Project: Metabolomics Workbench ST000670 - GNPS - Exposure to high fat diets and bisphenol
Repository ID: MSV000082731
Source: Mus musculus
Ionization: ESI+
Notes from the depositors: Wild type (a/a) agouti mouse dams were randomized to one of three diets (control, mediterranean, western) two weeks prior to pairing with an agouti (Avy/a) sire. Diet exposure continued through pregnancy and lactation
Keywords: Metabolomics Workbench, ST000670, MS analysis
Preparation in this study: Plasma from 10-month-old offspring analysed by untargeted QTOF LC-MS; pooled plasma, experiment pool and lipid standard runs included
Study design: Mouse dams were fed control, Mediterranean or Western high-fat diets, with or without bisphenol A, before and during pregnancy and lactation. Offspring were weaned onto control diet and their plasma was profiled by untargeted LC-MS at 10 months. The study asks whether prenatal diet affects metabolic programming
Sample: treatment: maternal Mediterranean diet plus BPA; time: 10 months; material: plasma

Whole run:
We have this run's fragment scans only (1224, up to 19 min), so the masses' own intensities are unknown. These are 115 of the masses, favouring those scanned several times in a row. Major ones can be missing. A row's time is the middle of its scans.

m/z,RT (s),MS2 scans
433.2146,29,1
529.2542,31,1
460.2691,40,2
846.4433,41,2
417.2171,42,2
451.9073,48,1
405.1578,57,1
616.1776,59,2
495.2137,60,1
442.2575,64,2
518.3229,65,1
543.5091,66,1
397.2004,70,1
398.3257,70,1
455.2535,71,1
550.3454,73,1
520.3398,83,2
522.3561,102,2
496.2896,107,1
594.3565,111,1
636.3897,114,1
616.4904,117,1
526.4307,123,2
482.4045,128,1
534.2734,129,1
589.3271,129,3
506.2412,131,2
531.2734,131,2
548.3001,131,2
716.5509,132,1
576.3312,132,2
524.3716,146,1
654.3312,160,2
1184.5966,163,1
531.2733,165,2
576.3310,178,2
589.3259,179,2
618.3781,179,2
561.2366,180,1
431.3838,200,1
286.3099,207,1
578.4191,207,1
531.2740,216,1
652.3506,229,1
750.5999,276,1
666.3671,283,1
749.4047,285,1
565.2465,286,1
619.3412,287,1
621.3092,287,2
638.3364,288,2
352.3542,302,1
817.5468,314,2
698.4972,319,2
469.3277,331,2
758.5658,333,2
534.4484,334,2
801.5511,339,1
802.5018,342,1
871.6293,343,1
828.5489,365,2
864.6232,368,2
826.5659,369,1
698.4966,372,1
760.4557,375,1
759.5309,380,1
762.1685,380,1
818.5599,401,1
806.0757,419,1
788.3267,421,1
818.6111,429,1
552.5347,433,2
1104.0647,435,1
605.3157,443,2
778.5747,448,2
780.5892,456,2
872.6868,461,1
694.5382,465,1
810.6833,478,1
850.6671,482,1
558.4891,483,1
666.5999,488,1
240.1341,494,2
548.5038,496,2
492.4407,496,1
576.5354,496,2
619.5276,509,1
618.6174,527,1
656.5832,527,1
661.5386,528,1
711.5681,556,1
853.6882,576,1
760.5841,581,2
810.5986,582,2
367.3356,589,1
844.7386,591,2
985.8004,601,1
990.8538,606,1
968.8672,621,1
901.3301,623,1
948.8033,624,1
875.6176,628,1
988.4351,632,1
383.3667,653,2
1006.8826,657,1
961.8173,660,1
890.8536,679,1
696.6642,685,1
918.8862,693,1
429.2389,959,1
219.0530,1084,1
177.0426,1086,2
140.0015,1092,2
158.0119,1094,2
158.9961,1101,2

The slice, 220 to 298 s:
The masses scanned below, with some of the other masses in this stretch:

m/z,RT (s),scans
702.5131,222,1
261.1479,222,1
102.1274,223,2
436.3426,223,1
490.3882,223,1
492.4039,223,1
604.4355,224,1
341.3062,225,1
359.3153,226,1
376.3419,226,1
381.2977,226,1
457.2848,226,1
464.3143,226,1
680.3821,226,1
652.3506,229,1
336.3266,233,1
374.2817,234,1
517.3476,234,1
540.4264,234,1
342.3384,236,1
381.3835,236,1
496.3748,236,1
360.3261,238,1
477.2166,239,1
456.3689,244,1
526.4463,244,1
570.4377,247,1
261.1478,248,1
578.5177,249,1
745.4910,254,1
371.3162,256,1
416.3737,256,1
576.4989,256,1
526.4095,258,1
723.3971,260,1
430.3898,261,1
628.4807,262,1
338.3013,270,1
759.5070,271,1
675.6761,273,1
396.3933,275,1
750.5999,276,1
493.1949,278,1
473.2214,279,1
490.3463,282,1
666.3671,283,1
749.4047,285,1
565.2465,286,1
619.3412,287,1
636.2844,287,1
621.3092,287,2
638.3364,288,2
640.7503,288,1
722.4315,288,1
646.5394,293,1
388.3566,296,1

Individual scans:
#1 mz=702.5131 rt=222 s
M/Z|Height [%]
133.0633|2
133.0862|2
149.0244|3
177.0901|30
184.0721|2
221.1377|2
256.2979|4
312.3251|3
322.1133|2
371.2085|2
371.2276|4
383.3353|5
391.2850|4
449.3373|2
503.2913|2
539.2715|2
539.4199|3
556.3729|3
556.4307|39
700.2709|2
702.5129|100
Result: Likely Soblidotin, CCC(C)C(C(CC(=O)N1CCCC1C(OC)C(C)C(=O)NCCc1ccccc1)OC)N(C)C(=O)C(NC(=O)C(C(C)C)N(C)C)C(C)C or a close isomer (C39H67N5O6, [M+H]+).
Ranked candidates for C39H67N5O6 [M+H]+: Soblidotin, CCC(C)C(C(CC(=O)N1CCCC1C(OC)C(C)C(=O)NCCc1ccccc1)OC)N(C)C(=O)C(NC(=O)C(C(C)C)N(C)C)C(C)C 0.13; none of these 0.87
Assigned peaks: m/z 149.0244 C8H5O3+; m/z 177.0901 C11H13O2+; m/z 256.2979 C17H38N+; m/z 312.3251 C20H42NO+; m/z 322.1133 C13H16N5O5+; m/z 371.2276 C17H31N4O5+; m/z 383.3353 C21H43N4O2+; m/z 391.2850 C24H39O4+; m/z 556.3729 C32H50N3O5+; m/z 702.5129 precursor

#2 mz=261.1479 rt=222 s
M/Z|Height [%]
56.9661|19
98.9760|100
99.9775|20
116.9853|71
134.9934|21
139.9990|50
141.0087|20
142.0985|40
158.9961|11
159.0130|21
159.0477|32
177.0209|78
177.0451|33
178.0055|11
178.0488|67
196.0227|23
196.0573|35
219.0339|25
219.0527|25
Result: Best ion formula, uncertain: C16H21O3+. This scan alone may not settle the call.

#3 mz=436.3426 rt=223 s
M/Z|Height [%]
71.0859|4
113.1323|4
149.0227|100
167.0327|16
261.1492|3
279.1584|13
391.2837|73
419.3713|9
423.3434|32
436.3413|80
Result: Likely formula C26H42O4 ([M+NH4]+, ion C26H46NO4+).
Assigned peaks: m/z 113.1323 C8H17+; m/z 149.0227 C8H5O3+; m/z 167.0327 C8H7O4+; m/z 279.1584 C16H23O4+; m/z 391.2837 C24H39O4+; m/z 436.3413 precursor

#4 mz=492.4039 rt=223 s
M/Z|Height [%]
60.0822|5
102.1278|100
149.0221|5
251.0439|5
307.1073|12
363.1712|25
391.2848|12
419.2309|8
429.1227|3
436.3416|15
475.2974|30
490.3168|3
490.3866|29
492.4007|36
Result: Best ion formula, uncertain: C30H54NO4+. This scan alone may not settle the call.
Assigned peaks: m/z 102.1278 C6H16N+; m/z 149.0221 C8H5O3+; m/z 391.2848 C24H39O4+; m/z 436.3416 C26H46NO4+; m/z 492.4007 precursor

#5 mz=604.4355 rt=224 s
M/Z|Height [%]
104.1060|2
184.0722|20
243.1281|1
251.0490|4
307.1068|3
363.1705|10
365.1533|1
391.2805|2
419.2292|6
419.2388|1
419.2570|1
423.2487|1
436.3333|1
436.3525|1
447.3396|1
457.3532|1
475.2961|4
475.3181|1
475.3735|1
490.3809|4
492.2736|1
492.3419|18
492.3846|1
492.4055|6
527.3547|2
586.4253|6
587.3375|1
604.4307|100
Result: Fragments are those of a lysophosphatidylcholine. Mass fits LPC 24:2, C32H62NO7P, as [M+H]+. Double-bond position and branching are not determined.
Assigned peaks: m/z 104.1060 C5H14NO+; m/z 184.0722 C5H15NO4P+; m/z 307.1068 C16H20O4P+; m/z 419.2570 C21H40O6P+; m/z 423.2487 C20H40O7P+; m/z 436.3525 C23H51NO4P+; m/z 475.3181 C25H48O6P+; m/z 475.3735 C30H51O4+; m/z 492.3419 C25H51NO6P+; m/z 492.4055 C30H54NO4+; m/z 586.4253 C32H61NO6P+; m/z 604.4307 precursor

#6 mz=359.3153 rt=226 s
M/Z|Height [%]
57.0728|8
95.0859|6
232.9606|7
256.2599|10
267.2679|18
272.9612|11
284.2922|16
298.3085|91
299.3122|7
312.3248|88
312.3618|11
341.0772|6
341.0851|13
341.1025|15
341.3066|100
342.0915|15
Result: Tentatively the lipid MG 18:0 (C21H42O4, [M+H]+).

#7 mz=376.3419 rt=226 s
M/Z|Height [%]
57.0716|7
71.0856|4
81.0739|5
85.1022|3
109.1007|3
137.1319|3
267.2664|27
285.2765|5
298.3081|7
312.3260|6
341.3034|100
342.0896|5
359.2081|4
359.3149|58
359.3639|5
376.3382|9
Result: Comes out with scan 6, and together they fit one molecule, C21H42O4, as [M+H]+ there and [M+NH4]+ here. So this ion is probably C21H46NO4+.
Assigned peaks: m/z 267.2664 C18H35O+; m/z 285.2765 C18H37O2+; m/z 298.3081 C19H40NO+; m/z 312.3260 C20H42NO+; m/z 341.3034 C21H41O3+; m/z 359.3149 C21H43O4+; m/z 376.3382 precursor

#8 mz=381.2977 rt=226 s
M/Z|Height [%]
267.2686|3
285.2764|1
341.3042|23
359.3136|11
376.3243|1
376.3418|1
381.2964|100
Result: Comes out with scan 6, and together they fit one molecule, C21H42O4, as [M+H]+ there and [M+Na]+ here. Tentatively the lipid MG 18:0 (C21H42O4, [M+Na]+). Another ion of the same compound would help confirm this.
Assigned peaks: m/z 267.2686 C18H35O+; m/z 341.3042 C21H41O3+; m/z 381.2964 precursor

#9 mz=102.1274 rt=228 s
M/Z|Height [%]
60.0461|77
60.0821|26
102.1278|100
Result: Likely formula C6H15N ([M+H]+, ion C6H16N+).

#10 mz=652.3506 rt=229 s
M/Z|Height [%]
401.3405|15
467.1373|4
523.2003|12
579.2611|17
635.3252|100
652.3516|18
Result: Best ion formula, uncertain: C34H56NO7P2+.
Assigned peaks: m/z 401.3405 C27H45O2+; m/z 523.2003 C26H37O7P2+; m/z 579.2611 C30H45O7P2+; m/z 635.3252 C34H53O7P2+; m/z 652.3516 precursor

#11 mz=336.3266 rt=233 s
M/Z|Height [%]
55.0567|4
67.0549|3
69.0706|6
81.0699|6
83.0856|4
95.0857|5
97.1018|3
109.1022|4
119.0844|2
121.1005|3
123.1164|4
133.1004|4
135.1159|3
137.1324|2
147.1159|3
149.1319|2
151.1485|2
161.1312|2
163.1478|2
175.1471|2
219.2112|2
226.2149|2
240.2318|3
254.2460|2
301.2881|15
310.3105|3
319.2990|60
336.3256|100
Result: Best ion formula, uncertain: C22H42NO+.
Assigned peaks: m/z 67.0549 C5H7+; m/z 69.0706 C5H9+; m/z 81.0699 C6H9+; m/z 83.0856 C6H11+; m/z 95.0857 C7H11+; m/z 97.1018 C7H13+; m/z 109.1022 C8H13+; m/z 121.1005 C9H13+; m/z 123.1164 C9H15+; m/z 133.1004 C10H13+; m/z 135.1159 C10H15+; m/z 147.1159 C11H15+; m/z 149.1319 C11H17+; m/z 240.2318 C15H30NO+; m/z 301.2881 C22H37+; m/z 310.3105 C20H40NO+; m/z 319.2990 C22H39O+; m/z 336.3256 precursor

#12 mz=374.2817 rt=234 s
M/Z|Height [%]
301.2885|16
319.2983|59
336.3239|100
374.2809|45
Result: Best ion formula, uncertain: C22H41KNO+. Another ion of the same compound would help confirm this.

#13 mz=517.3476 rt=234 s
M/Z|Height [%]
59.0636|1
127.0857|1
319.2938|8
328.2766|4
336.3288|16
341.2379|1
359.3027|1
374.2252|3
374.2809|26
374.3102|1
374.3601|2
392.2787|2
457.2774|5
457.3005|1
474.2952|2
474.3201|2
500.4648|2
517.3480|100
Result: Best ion formula, uncertain: C29H50NaO6+. Another ion of the same compound would help confirm this.
Assigned peaks: m/z 319.2938 C20H40NaO+; m/z 517.3480 precursor

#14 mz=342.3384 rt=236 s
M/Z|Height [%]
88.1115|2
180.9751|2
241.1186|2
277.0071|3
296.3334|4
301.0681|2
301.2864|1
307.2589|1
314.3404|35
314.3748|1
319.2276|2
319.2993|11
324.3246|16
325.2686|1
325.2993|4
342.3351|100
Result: Best ion formula, uncertain: C21H44NO2+. This scan alone may not settle the call.
Assigned peaks: m/z 314.3404 C20H44NO+; m/z 324.3246 C21H42NO+; m/z 342.3351 precursor

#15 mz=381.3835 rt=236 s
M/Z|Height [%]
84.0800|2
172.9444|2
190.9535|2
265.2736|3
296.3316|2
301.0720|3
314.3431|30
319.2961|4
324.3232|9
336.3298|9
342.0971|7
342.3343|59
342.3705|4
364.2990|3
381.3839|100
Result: The ion is C24H49N2O+. This scan alone may not settle the call.

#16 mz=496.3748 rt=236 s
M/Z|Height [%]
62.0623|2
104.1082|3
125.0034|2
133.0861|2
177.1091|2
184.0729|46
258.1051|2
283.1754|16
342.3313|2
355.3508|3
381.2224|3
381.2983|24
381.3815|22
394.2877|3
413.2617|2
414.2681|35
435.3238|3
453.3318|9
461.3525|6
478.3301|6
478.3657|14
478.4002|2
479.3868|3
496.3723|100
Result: The ion is C25H55NO6P+.

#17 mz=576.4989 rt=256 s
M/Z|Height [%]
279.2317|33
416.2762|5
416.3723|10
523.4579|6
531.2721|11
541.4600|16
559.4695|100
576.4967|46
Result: Likely formula C36H62O4 ([M+NH4]+, ion C36H66NO4+).
Assigned peaks: m/z 279.2317 C18H31O2+; m/z 416.3723 C24H50NO4+; m/z 541.4600 C36H61O3+; m/z 559.4695 C36H63O4+; m/z 576.4967 precursor

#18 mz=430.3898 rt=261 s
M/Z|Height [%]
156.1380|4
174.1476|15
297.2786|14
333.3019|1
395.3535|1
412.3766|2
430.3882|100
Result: Likely formula C25H51NO4 ([M+H]+, ion C25H52NO4+).
Ranked candidates for C25H51NO4 [M+H]+: CCCCCCCCCCCCCCCC(=O)OC(C)CN(CC(C)O)CC(C)O (in silico) 0.17; none of these 0.83
Assigned peaks: m/z 156.1380 C9H18NO+; m/z 174.1476 C9H20NO2+; m/z 297.2786 C19H37O2+; m/z 395.3535 C25H47O3+; m/z 412.3766 C25H50NO3+; m/z 430.3882 precursor

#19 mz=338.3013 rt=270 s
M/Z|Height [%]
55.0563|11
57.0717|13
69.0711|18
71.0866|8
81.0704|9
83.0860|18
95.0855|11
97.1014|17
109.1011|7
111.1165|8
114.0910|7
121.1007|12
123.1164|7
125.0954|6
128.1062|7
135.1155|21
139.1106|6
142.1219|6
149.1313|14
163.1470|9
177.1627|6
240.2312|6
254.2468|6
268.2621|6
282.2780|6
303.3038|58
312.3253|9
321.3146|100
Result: Small ions: 111.1165 C8H15+, 109.1011 C8H13+, 97.1014 C7H13+, 95.0855 C7H11+, 83.0860 C6H11+, 81.0704 C6H9+, 71.0866 C5H11+, 69.0711 C5H9+.

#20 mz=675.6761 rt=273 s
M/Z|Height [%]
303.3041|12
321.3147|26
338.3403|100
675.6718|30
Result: The ion is C44H87N2O2+. Likely class: Fatty Acyls.
Assigned peaks: m/z 303.3041 C22H39+; m/z 321.3147 C22H41O+; m/z 338.3403 C22H44NO+; m/z 675.6718 precursor

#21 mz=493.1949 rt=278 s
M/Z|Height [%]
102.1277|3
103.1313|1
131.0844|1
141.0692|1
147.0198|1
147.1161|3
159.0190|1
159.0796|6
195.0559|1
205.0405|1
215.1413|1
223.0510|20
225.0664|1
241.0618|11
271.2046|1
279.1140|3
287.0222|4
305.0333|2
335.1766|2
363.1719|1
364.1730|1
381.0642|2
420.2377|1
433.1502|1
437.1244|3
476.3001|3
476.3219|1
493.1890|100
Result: Likely formula C25H34O6P2 ([M+H]+, ion C25H35O6P2+).
Ranked candidates for C25H34O6P2 [M+H]+: CC(C)(C)c1ccccc1OP1OCC2(CO1)COP(Oc1ccccc1C(C)(C)C)OC2 0.23; CC(C)(C)c1ccc(OP2OCC3(COP(Oc4ccccc4)OC3)CO2)c(C(C)(C)C)c1 (in silico) 0.13; none of these 0.64
Assigned peaks: m/z 131.0844 C10H11+; m/z 141.0692 C11H9+; m/z 147.0198 C5H8O3P+; m/z 147.1161 C11H15+; m/z 159.0190 C6H8O3P+; m/z 159.0796 C11H11O+; m/z 215.1413 C15H19O+; m/z 225.0664 C11H14O3P+; m/z 271.2046 C19H27O+; m/z 287.0222 C11H13O5P2+; m/z 305.0333 C11H15O6P2+; m/z 381.0642 C17H19O6P2+; m/z 437.1244 C21H27O6P2+; m/z 493.1890 precursor

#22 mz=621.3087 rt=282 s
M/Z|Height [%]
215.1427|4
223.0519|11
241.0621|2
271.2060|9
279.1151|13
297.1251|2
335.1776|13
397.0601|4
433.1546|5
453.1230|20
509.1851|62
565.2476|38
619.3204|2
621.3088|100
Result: Likely formula C33H50O7P2 ([M+H]+, ion C33H51O7P2+).
Assigned peaks: m/z 215.1427 C15H19O+; m/z 271.2060 C19H27O+; m/z 397.0601 C17H19O7P2+; m/z 433.1546 C19H31O7P2+; m/z 453.1230 C21H27O7P2+; m/z 509.1851 C25H35O7P2+; m/z 565.2476 C29H43O7P2+; m/z 621.3088 precursor

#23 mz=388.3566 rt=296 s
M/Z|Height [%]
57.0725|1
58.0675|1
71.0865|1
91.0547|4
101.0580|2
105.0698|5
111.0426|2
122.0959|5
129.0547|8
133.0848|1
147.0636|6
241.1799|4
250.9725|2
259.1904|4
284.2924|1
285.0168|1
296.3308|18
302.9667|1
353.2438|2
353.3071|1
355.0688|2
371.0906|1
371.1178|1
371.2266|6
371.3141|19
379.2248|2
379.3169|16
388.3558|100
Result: Small ions: 105.0698 C8H9+, 91.0547 C7H7+, 71.0865 C5H11+. Commonly read as 91.0547 (benzyl or tropylium), though other structures fit.

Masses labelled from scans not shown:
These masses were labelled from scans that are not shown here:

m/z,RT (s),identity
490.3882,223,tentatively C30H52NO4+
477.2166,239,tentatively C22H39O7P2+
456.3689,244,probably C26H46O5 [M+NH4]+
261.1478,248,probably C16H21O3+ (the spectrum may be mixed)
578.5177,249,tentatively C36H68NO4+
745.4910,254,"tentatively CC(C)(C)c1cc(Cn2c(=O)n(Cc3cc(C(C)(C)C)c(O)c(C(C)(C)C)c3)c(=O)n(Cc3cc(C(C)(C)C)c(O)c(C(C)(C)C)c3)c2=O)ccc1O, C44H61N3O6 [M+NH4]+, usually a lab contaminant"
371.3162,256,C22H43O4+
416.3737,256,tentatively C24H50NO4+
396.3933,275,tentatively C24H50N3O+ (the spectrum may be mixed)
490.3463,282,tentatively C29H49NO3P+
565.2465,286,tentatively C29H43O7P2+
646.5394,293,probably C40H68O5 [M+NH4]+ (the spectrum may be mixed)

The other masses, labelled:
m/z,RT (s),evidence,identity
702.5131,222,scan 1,"likely Soblidotin or an isomer, C39H67N5O6 [M+H]+"
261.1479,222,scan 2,tentatively C16H21O3+
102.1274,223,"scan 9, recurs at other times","probably C6H15N [M+H]+ (perhaps background, or a peak's tail)"
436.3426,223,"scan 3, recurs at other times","probably C26H42O4 [M+NH4]+ (perhaps background, or a peak's tail)"
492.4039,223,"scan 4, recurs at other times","tentatively C30H54NO4+ (perhaps background, or a peak's tail)"
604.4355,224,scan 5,"LPC 24:2, C32H62NO7P [M+H]+"
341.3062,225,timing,probably [M+H-H2O]+ of the molecule that gives 359.3153 (tentatively MG 18:0)
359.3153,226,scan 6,"tentatively MG 18:0, C21H42O4 [M+H]+"
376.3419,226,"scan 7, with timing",probably [M+NH4]+ of the molecule that gives 359.3153 (tentatively MG 18:0)
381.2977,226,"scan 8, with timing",probably [M+Na]+ of the molecule that gives 359.3153 (tentatively MG 18:0)
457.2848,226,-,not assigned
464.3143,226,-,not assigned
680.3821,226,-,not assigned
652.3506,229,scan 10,tentatively C34H56NO7P2+
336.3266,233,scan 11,tentatively C22H42NO+
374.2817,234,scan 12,tentatively C22H41KNO+
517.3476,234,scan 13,tentatively C29H50NaO6+
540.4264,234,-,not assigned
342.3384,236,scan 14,tentatively C21H44NO2+
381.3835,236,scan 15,probably C24H49N2O+
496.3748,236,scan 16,probably C25H55NO6P+
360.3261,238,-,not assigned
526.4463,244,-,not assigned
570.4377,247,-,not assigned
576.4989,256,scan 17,probably C36H62O4 [M+NH4]+
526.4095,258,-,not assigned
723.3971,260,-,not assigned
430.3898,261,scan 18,probably C25H51NO4 [M+H]+
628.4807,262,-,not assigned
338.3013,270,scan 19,not assigned
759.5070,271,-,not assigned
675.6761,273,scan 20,C44H87N2O2+
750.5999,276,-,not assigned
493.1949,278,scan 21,probably C25H34O6P2 [M+H]+
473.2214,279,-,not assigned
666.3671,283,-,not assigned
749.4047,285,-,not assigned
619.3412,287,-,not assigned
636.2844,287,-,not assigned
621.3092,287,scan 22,probably C33H50O7P2 [M+H]+
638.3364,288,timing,probably [M+NH4]+ of the molecule that gives 621.3092 (C33H50O7P2)
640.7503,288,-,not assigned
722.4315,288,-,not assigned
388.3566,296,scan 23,not assigned

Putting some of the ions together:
- At 226 s, 4 masses probably come from one molecule, tentatively MG 18:0 (C21H42O4): 359.3153 [M+H]+, 381.2977 [M+Na]+, 376.3419 [M+NH4]+ and 341.3062 [M+H-H2O]+.
- At 287 s, 2 masses probably come from one molecule, C33H50O7P2: 621.3092 [M+H]+ and 638.3364 [M+NH4]+.